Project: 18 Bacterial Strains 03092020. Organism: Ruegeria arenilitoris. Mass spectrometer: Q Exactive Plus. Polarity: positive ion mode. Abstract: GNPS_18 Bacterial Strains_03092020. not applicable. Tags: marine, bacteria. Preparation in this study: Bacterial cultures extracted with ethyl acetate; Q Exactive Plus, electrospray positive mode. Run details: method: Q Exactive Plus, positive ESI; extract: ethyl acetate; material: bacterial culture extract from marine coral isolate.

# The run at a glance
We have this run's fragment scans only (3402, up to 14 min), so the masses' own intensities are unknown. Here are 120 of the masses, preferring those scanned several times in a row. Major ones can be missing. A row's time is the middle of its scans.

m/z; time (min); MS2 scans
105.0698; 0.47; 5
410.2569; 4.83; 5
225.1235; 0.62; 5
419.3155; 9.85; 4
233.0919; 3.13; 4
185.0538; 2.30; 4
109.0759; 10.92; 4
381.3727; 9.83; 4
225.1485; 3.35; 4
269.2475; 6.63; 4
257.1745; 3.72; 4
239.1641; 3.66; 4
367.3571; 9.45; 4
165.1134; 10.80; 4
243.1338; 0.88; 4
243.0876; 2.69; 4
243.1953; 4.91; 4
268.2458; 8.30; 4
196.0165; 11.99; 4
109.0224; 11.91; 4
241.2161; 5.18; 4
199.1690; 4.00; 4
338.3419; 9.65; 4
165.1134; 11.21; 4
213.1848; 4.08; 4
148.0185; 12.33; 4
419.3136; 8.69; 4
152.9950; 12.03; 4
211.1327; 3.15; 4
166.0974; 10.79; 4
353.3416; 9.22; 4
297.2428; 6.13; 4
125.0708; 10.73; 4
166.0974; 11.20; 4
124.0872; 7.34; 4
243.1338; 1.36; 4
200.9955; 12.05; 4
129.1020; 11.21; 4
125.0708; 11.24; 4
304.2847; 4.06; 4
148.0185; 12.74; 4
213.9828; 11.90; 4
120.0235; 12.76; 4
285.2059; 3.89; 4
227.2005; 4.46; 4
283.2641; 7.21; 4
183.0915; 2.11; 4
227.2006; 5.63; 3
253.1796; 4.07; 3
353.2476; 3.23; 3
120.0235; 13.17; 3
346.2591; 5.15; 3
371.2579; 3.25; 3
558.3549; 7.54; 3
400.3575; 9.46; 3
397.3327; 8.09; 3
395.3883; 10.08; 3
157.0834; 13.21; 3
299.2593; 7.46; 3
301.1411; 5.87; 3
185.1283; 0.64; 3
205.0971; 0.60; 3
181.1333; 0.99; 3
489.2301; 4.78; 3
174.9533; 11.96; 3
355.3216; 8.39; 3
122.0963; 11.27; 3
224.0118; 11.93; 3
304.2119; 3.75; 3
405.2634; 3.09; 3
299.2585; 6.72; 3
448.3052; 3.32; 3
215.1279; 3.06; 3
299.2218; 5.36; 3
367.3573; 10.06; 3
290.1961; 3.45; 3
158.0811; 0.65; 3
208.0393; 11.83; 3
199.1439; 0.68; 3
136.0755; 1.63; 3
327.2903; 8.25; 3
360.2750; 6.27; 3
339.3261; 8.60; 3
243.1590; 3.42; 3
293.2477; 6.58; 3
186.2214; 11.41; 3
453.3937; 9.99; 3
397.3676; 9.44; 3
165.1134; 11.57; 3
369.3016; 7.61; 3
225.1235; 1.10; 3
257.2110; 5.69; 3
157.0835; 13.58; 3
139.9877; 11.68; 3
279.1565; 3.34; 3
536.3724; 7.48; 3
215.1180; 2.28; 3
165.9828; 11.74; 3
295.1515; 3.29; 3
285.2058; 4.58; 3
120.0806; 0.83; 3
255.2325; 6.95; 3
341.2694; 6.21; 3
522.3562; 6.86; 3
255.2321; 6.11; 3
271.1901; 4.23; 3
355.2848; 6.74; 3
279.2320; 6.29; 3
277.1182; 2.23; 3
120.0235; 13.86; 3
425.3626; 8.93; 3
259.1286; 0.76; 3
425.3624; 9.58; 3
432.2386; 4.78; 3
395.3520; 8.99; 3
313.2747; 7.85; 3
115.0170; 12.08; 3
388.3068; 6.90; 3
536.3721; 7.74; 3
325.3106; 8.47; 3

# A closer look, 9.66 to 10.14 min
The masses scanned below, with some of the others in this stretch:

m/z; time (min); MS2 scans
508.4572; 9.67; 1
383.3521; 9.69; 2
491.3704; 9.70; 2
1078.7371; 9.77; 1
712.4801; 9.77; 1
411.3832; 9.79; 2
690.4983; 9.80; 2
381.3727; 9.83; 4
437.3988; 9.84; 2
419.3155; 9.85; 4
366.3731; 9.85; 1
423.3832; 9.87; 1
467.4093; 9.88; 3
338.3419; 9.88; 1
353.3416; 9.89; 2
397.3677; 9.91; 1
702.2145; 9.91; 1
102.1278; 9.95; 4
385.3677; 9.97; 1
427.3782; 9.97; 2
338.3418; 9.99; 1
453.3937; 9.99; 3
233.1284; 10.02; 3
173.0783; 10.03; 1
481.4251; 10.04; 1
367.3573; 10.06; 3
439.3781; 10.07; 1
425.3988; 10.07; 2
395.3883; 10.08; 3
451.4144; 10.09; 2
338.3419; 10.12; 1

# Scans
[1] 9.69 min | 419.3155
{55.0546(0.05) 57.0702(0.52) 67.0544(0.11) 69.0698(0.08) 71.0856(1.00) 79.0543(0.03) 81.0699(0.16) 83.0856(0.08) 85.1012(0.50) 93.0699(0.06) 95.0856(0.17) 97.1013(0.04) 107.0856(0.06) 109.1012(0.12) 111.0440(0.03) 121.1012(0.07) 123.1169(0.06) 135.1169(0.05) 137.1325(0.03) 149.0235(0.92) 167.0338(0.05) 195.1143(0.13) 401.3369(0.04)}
Tentatively Diisononyl phthalate, CC(C)CCCCCCOC(=O)c1ccccc1C(=O)OCCCCCCC(C)C or a related isomer (C26H42O4, [M+H]+). Confidence 0.69. Class: Benzene and substituted derivatives.
Peaks:
  55.0546: C4H7+
  57.0702: C4H9+
  67.0544: C5H7+
  69.0698: C5H9+
  71.0856: C5H11+
  81.0699: C6H9+
  83.0856: C6H11+
  85.1012: C6H13+
  93.0699: C7H9+
  95.0856: C7H11+
  97.1013: C7H13+
  107.0856: C8H11+
  109.1012: C8H13+
  121.1012: C9H13+
  123.1169: C9H15+
  135.1169: C10H15+
  149.0235: C8H5O3+
  167.0338: C8H7O4+
Candidates for C26H42O4 [M+H]+, with the chance of each:
  Diisononyl phthalate, CC(C)CCCCCCOC(=O)c1ccccc1C(=O)OCCCCCCC(C)C, p=0.29
  Dinonyl phthalate, CCCCCCCCCOC(=O)c1ccccc1C(=O)OCCCCCCCCC, p=0.05
  Bis(3,5,5-trimethylhexyl) phthalate, CC(CCOC(=O)c1ccccc1C(=O)OCCC(C)CC(C)(C)C)CC(C)(C)C, p=0.05
  Maxacalcitol, C=C1C(=CC=C2CCCC3(C)C2CCC3C(C)OCCC(C)(C)O)CC(O)CC1O, p=0.04
  none of these, p=0.57

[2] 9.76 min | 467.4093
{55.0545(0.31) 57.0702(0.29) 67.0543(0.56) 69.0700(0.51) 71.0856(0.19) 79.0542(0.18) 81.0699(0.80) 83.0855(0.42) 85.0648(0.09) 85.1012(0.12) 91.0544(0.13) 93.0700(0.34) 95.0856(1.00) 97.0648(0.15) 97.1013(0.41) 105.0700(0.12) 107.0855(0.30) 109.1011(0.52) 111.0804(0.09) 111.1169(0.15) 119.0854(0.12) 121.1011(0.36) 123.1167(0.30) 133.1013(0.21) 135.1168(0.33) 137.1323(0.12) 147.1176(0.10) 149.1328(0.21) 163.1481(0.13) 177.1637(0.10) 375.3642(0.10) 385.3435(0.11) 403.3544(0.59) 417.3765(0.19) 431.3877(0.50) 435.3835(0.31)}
Ion C29H55O4+, likely [M+H]+ of C29H54O4; structure open. Confidence 0.94.
Peaks:
  55.0545: C4H7+
  57.0702: C4H9+
  67.0543: C5H7+
  69.0700: C5H9+
  71.0856: C5H11+
  79.0542: C6H7+
  81.0699: C6H9+
  83.0855: C6H11+
  85.0648: C5H9O+
  85.1012: C6H13+
  91.0544: C7H7+
  93.0700: C7H9+
  95.0856: C7H11+
  97.0648: C6H9O+
  97.1013: C7H13+
  105.0700: C8H9+
  107.0855: C8H11+
  109.1011: C8H13+
  111.0804: C7H11O+
  111.1169: C8H15+
  119.0854: C9H11+
  121.1011: C9H13+
  123.1167: C9H15+
  133.1013: C10H13+
  135.1168: C10H15+
  137.1323: C10H17+
  147.1176: C11H15+
  149.1328: C11H17+
  163.1481: C12H19+
  177.1637: C13H21+
  375.3642: C26H47O+ (C3H8O3 lost)
  431.3877: C29H51O2+ (2 H2O lost)
  435.3835: C28H51O3+ (CH4O lost)

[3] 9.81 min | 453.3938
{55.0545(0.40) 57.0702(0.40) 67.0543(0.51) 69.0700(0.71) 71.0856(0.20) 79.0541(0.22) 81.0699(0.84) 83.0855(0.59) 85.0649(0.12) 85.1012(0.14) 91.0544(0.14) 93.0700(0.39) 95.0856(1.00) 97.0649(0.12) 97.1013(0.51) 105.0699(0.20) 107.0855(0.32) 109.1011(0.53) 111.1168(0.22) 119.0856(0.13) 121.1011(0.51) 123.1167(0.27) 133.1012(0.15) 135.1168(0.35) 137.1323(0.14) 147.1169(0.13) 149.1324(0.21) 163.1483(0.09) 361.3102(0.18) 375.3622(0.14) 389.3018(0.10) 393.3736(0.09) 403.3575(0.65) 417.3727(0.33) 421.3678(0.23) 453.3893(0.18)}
A weak lead: FA 27:2;O2 methyl ester, C28H52O4, [M+H]+. Confidence 0.59.
Peaks:
  55.0545: C4H7+
  57.0702: C4H9+
  67.0543: C5H7+
  69.0700: C5H9+
  71.0856: C5H11+
  79.0541: C6H7+
  81.0699: C6H9+
  83.0855: C6H11+
  85.0649: C5H9O+
  85.1012: C6H13+
  91.0544: C7H7+
  93.0700: C7H9+
  95.0856: C7H11+
  97.0649: C6H9O+
  97.1013: C7H13+
  105.0699: C8H9+
  107.0855: C8H11+
  109.1011: C8H13+
  111.1168: C8H15+
  119.0856: C9H11+
  121.1011: C9H13+
  123.1167: C9H15+
  133.1012: C10H13+
  135.1168: C10H15+
  137.1323: C10H17+
  147.1169: C11H15+
  149.1324: C11H17+
  163.1483: C12H19+
  375.3622: C26H47O+ (C2H6O3 lost)
  393.3736: C26H49O2+ (C2H4O2 lost)
  403.3575: C27H47O2+
  417.3727: C28H49O2+ (2 H2O lost)
  421.3678: C27H49O3+ (CH4O lost)
  453.3893: precursor

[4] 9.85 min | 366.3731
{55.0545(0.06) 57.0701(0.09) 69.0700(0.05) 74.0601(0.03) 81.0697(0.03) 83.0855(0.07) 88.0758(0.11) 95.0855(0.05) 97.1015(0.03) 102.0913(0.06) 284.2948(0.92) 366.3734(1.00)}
Tentatively N-cyclohexyloctadecanamide, CCCCCCCCCCCCCCCCCC(=O)NC1CCCCC1 or a related isomer (C24H47NO, [M+H]+). Confidence 0.70.
Peaks:
  55.0545: C4H7+
  57.0701: C4H9+
  69.0700: C5H9+
  83.0855: C6H11+
  88.0758: C4H10NO+
  95.0855: C7H11+
  102.0913: C5H12NO+
  284.2948: C18H38NO+ (C6H10 lost)
  366.3734: precursor

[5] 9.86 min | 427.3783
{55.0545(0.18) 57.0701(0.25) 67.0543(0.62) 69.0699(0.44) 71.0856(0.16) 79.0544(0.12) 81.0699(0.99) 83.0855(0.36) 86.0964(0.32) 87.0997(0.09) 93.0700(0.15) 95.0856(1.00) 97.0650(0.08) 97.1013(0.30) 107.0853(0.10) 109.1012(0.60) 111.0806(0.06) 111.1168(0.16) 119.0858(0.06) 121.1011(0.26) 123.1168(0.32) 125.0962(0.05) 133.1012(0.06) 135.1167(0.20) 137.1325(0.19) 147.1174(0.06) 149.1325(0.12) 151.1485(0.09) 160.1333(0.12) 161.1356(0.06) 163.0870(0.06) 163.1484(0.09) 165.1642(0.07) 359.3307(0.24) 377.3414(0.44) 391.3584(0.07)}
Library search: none. No confident formula. Low-mass fragments fit 165.1642 C12H21+, 163.1484 C12H19+, 160.1333 C8H18NO2+, 151.1485 C11H19+, 149.1325 C11H17+, 147.1174 C11H15+, 137.1325 C10H17+, 135.1167 C10H15+, 133.1012 C10H13+, 125.0962 C8H13O+, 123.1168 C9H15+, 121.1011 C9H13+, 119.0858 C9H11+, 111.1168 C8H15+, 111.0806 C7H11O+, 109.1012 C8H13+, 107.0853 C8H11+, 97.1013 C7H13+, 97.0650 C6H9O+, 95.0856 C7H11+, 93.0700 C7H9+, 86.0964 C5H12N+, 83.0855 C6H11+, 81.0699 C6H9+, 79.0544 C6H7+, 71.0856 C5H11+, 69.0699 C5H9+, 67.0543 C5H7+, 57.0701 C4H9+, 55.0545 C4H7+.

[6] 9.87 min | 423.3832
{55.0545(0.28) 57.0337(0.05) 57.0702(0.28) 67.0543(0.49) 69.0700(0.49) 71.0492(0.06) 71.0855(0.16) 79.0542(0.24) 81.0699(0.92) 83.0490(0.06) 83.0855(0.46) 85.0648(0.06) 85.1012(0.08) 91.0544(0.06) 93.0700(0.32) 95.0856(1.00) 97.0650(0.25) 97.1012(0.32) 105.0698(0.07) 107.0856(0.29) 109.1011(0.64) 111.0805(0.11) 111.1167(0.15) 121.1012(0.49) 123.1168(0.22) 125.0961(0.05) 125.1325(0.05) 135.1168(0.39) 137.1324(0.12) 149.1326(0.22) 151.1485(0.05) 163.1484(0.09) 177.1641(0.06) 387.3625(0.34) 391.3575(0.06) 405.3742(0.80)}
Ion formula C27H51O3+; adduct and structure open. Confidence 0.98. Class: Fatty Acyls.
Peaks:
  55.0545: C4H7+
  57.0337: C3H5O+
  57.0702: C4H9+
  67.0543: C5H7+
  69.0700: C5H9+
  71.0492: C4H7O+
  71.0855: C5H11+
  79.0542: C6H7+
  81.0699: C6H9+
  83.0490: C5H7O+
  83.0855: C6H11+
  85.0648: C5H9O+
  85.1012: C6H13+
  91.0544: C7H7+
  93.0700: C7H9+
  95.0856: C7H11+
  97.0650: C6H9O+
  97.1012: C7H13+
  105.0698: C8H9+
  107.0856: C8H11+
  109.1011: C8H13+
  111.0805: C7H11O+
  111.1167: C8H15+
  121.1012: C9H13+
  123.1168: C9H15+
  125.0961: C8H13O+
  125.1325: C9H17+
  135.1168: C10H15+
  137.1324: C10H17+
  149.1326: C11H17+
  151.1485: C11H19+
  163.1484: C12H19+
  177.1641: C13H21+
  387.3625: C27H47O+ (2 H2O lost)
  391.3575: C26H47O2+ (CH4O lost)
  405.3742: C27H49O2+ (H2O lost)

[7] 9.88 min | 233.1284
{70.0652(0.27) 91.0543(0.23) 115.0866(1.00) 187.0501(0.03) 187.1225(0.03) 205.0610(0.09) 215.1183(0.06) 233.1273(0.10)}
Tentatively N-(2-oxopiperidin-3-yl)-2-phenylacetamide, O=C(Cc1ccccc1)NC1CCCNC1=O or a related isomer (C13H16N2O2, [M+H]+). Confidence 0.52. Class: Carboxylic acids and derivatives.
Peaks:
  70.0652: C4H8N+
  91.0543: C7H7+
  115.0866: C5H11N2O+
  215.1183: C13H15N2O+ (H2O lost)
  233.1273: precursor
Candidates for C13H16N2O2 [M+H]+, with the chance of each:
  N-(2-oxopiperidin-3-yl)-2-phenylacetamide, O=C(Cc1ccccc1)NC1CCCNC1=O, p=0.42
  none of these, p=0.58

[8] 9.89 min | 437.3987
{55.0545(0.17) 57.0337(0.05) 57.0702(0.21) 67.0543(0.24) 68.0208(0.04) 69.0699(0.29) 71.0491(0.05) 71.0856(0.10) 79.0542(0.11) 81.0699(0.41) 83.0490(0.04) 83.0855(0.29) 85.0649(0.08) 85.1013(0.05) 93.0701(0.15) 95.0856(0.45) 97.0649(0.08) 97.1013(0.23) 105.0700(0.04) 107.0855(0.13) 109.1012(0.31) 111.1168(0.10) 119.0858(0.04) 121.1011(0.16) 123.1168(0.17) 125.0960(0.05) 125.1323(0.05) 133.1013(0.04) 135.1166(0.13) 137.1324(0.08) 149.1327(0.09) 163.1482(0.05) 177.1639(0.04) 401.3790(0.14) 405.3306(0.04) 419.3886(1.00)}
Ion formula C28H53O3+; adduct and structure open. Confidence 0.97. Class: Fatty Acyls.
Peaks:
  55.0545: C4H7+
  57.0337: C3H5O+
  57.0702: C4H9+
  67.0543: C5H7+
  69.0699: C5H9+
  71.0491: C4H7O+
  71.0856: C5H11+
  79.0542: C6H7+
  81.0699: C6H9+
  83.0490: C5H7O+
  83.0855: C6H11+
  85.0649: C5H9O+
  85.1013: C6H13+
  93.0701: C7H9+
  95.0856: C7H11+
  97.0649: C6H9O+
  97.1013: C7H13+
  107.0855: C8H11+
  109.1012: C8H13+
  111.1168: C8H15+
  119.0858: C9H11+
  121.1011: C9H13+
  123.1168: C9H15+
  125.0960: C8H13O+
  125.1323: C9H17+
  135.1166: C10H15+
  137.1324: C10H17+
  149.1327: C11H17+
  163.1482: C12H19+
  401.3790: C28H49O+ (2 H2O lost)
  419.3886: C28H51O2+ (H2O lost)

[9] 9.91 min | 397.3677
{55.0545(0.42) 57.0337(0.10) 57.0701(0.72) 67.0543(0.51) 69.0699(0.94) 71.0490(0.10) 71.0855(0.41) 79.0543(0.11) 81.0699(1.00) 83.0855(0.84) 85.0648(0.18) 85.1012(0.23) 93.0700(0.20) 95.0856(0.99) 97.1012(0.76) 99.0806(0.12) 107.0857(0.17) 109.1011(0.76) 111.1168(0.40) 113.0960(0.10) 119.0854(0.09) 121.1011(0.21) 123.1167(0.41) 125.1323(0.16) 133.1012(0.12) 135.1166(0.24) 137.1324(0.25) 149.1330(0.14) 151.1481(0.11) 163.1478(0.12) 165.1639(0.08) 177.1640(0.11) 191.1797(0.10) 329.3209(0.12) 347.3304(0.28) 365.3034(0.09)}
Ion formula C25H49O3+; adduct and structure open. Confidence 1.00.
Peaks:
  55.0545: C4H7+
  57.0337: C3H5O+
  57.0701: C4H9+
  67.0543: C5H7+
  69.0699: C5H9+
  71.0490: C4H7O+
  71.0855: C5H11+
  79.0543: C6H7+
  81.0699: C6H9+
  83.0855: C6H11+
  85.0648: C5H9O+
  85.1012: C6H13+
  93.0700: C7H9+
  95.0856: C7H11+
  97.1012: C7H13+
  99.0806: C6H11O+
  107.0857: C8H11+
  109.1011: C8H13+
  111.1168: C8H15+
  113.0960: C7H13O+
  119.0854: C9H11+
  121.1011: C9H13+
  123.1167: C9H15+
  125.1323: C9H17+
  133.1012: C10H13+
  135.1166: C10H15+
  137.1324: C10H17+
  149.1330: C11H17+
  151.1481: C11H19+
  163.1478: C12H19+
  165.1639: C12H21+
  177.1640: C13H21+
  191.1797: C14H23+
  329.3209: C24H41+
  347.3304: C24H43O+

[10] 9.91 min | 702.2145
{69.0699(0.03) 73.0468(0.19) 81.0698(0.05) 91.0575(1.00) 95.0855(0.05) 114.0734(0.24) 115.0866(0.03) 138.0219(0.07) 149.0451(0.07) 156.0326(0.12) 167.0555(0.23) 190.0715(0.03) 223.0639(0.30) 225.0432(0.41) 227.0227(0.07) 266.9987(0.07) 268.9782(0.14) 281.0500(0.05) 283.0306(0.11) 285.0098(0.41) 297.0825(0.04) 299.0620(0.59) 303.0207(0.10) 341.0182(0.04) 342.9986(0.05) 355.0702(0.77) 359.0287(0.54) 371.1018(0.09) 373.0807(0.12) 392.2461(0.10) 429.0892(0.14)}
Likely siloxane background ion. Confidence 0.95.

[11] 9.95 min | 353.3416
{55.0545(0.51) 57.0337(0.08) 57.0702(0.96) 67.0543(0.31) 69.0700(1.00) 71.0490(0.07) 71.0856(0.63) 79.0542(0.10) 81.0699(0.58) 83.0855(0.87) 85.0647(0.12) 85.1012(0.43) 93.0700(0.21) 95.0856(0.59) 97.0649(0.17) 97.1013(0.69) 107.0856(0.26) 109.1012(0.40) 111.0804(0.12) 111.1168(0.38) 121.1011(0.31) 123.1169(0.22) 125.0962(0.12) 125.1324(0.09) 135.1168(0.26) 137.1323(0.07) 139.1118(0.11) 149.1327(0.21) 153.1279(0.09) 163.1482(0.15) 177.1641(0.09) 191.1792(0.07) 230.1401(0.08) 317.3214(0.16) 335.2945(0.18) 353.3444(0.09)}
Probably FA 23:1, C23H44O2, as [M+H]+. Confidence 0.83.
Peaks:
  55.0545: C4H7+
  57.0337: C3H5O+
  57.0702: C4H9+
  67.0543: C5H7+
  69.0700: C5H9+
  71.0490: C4H7O+
  71.0856: C5H11+
  79.0542: C6H7+
  81.0699: C6H9+
  83.0855: C6H11+
  85.0647: C5H9O+
  85.1012: C6H13+
  93.0700: C7H9+
  95.0856: C7H11+
  97.0649: C6H9O+
  97.1013: C7H13+
  107.0856: C8H11+
  109.1012: C8H13+
  111.0804: C7H11O+
  111.1168: C8H15+
  121.1011: C9H13+
  123.1169: C9H15+
  125.0962: C8H13O+
  125.1324: C9H17+
  135.1168: C10H15+
  137.1323: C10H17+
  139.1118: C9H15O+
  149.1327: C11H17+
  153.1279: C10H17O+
  163.1482: C12H19+
  177.1641: C13H21+
  191.1792: C14H23+
  317.3214: C23H41+ (2 H2O lost)
  353.3444: precursor

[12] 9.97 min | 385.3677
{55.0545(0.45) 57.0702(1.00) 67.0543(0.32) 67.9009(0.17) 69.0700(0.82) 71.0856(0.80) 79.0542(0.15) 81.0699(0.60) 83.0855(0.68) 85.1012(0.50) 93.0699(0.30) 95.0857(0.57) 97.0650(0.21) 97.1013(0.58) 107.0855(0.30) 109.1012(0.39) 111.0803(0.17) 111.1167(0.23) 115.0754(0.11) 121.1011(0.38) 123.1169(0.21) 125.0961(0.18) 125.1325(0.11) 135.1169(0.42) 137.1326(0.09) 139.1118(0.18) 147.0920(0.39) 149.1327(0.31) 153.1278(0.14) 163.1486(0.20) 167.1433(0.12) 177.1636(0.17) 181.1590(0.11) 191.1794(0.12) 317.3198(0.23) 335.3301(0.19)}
Ion C24H49O3+, likely [M+H]+ of C24H48O3; structure open. Confidence 0.99.
Peaks:
  55.0545: C4H7+
  57.0702: C4H9+
  67.0543: C5H7+
  69.0700: C5H9+
  71.0856: C5H11+
  79.0542: C6H7+
  81.0699: C6H9+
  83.0855: C6H11+
  85.1012: C6H13+
  93.0699: C7H9+
  95.0857: C7H11+
  97.0650: C6H9O+
  97.1013: C7H13+
  107.0855: C8H11+
  109.1012: C8H13+
  111.0803: C7H11O+
  111.1167: C8H15+
  115.0754: C6H11O2+
  121.1011: C9H13+
  123.1169: C9H15+
  125.0961: C8H13O+
  125.1325: C9H17+
  135.1169: C10H15+
  137.1326: C10H17+
  139.1118: C9H15O+
  149.1327: C11H17+
  153.1278: C10H17O+
  163.1486: C12H19+
  167.1433: C11H19O+
  177.1636: C13H21+
  181.1590: C12H21O+
  191.1794: C14H23+
  317.3198: C23H41+
  335.3301: C23H43O+

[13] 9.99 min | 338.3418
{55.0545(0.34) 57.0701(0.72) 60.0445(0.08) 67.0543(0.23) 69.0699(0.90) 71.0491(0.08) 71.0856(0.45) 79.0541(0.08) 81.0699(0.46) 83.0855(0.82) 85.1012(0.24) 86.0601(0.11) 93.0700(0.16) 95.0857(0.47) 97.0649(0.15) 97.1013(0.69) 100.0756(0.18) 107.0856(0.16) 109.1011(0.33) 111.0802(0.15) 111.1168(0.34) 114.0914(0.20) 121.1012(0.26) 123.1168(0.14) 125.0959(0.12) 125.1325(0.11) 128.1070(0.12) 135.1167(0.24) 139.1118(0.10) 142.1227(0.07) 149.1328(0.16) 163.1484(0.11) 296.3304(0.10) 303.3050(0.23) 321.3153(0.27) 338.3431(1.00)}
Ion C22H44NO+, likely [M+H]+ of C22H43NO; structure open. Confidence 0.93. Class: Fatty Acyls.
Peaks:
  55.0545: C4H7+
  57.0701: C4H9+
  60.0445: C2H6NO+
  67.0543: C5H7+
  69.0699: C5H9+
  71.0491: C4H7O+
  71.0856: C5H11+
  79.0541: C6H7+
  81.0699: C6H9+
  83.0855: C6H11+
  85.1012: C6H13+
  86.0601: C4H8NO+
  93.0700: C7H9+
  95.0857: C7H11+
  97.0649: C6H9O+
  97.1013: C7H13+
  100.0756: C5H10NO+
  107.0856: C8H11+
  109.1011: C8H13+
  111.0802: C7H11O+
  111.1168: C8H15+
  114.0914: C6H12NO+
  121.1012: C9H13+
  123.1168: C9H15+
  125.0959: C8H13O+
  125.1325: C9H17+
  128.1070: C7H14NO+
  135.1167: C10H15+
  139.1118: C9H15O+
  142.1227: C8H16NO+
  149.1328: C11H17+
  163.1484: C12H19+
  296.3304: C20H42N+ (C2H2O lost)
  303.3050: C22H39+ (H2O + NH3 lost)
  321.3153: C22H41O+ (NH3 lost)
  338.3431: precursor

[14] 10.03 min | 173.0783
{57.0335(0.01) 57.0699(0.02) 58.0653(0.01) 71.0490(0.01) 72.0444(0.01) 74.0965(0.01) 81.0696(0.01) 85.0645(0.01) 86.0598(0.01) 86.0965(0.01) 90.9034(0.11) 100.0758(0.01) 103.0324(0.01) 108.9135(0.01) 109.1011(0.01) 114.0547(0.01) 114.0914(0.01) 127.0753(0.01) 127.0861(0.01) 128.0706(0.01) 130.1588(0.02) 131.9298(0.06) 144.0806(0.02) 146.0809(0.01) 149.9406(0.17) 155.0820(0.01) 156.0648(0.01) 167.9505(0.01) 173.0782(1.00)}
Best ion formula, uncertain: C6H14NaO4+.

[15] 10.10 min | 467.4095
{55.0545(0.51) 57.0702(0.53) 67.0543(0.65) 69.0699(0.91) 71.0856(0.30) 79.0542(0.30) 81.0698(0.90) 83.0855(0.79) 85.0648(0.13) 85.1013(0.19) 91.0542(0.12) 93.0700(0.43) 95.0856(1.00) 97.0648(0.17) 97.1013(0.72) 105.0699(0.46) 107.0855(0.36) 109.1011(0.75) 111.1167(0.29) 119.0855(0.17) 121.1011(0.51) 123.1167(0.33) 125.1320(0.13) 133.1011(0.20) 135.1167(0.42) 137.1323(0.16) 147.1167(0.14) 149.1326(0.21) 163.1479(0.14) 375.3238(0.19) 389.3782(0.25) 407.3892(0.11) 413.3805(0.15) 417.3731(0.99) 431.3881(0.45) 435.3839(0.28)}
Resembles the [M+H]+ spectrum of MG 24:1 (m/z 441.3938); the precursor differs by +C2H2. 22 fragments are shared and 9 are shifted. Likely C29H54O4, observed as [M+H]+. The link is tentative.
Peaks:
  55.0545: C4H7+
  57.0702: C4H9+
  67.0543: C5H7+
  69.0699: C5H9+
  71.0856: C5H11+
  79.0542: C6H7+
  81.0698: C6H9+
  83.0855: C6H11+
  85.0648: C5H9O+
  85.1013: C6H13+
  93.0700: C7H9+
  95.0856: C7H11+
  97.0648: C6H9O+
  97.1013: C7H13+
  105.0699: C8H9+
  107.0855: C8H11+
  109.1011: C8H13+
  111.1167: C8H15+
  119.0855: C9H11+
  121.1011: C9H13+
  123.1167: C9H15+
  133.1011: C10H13+
  135.1167: C10H15+
  137.1323: C10H17+
  147.1167: C11H15+
  149.1326: C11H17+
  163.1479: C12H19+

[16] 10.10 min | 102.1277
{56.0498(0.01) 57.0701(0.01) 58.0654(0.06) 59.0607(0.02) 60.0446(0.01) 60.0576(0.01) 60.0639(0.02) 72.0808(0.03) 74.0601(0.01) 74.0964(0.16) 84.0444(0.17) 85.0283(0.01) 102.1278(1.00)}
Ion formula C6H16N+; adduct and structure open. Confidence 0.99. Class: Organonitrogen compounds.
Peaks:
  57.0701: C4H9+ (C2H7N lost)
  58.0654: C3H8N+ (C3H8 lost)
  72.0808: C4H10N+ (C2H6 lost)
  74.0964: C4H12N+ (C2H4 lost)
  102.1278: precursor

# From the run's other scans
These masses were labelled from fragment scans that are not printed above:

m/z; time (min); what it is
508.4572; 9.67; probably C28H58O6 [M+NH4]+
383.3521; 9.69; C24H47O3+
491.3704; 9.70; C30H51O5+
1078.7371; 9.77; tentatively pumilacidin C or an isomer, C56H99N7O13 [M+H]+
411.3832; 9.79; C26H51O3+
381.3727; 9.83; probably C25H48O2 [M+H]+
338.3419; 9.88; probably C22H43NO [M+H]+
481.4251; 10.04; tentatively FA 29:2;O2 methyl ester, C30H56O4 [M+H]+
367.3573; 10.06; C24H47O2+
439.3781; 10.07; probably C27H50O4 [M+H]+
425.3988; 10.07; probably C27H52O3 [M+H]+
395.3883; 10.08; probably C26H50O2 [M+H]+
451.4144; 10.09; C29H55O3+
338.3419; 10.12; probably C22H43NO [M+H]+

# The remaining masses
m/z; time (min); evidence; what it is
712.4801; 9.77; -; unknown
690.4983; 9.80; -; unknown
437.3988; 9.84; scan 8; C28H53O3+
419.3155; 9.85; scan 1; tentatively Diisononyl phthalate or an isomer, C26H42O4 [M+H]+, usually a lab contaminant
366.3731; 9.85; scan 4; tentatively N-cyclohexyloctadecanamide or an isomer, C24H47NO [M+H]+, usually a lab contaminant
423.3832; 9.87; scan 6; C27H51O3+
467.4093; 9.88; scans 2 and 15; probably C29H54O4 [M+H]+
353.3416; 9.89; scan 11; likely FA 23:1, C23H44O2 [M+H]+
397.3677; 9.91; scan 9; C25H49O3+
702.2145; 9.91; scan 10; probably a siloxane background ion
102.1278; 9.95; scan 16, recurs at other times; C6H16N+ (perhaps background, or a peak's tail)
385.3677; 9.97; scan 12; probably C24H48O3 [M+H]+
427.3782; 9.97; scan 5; unknown
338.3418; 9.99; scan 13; probably C22H43NO [M+H]+
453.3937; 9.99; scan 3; tentatively FA 27:2;O2 methyl ester, C28H52O4 [M+H]+
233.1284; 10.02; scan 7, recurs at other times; tentatively N-(2-oxopiperidin-3-yl)-2-phenylacetamide or an isomer, C13H16N2O2 [M+H]+ (perhaps background, or a peak's tail)
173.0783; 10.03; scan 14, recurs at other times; tentatively C6H14NaO4+ (perhaps background, or a peak's tail)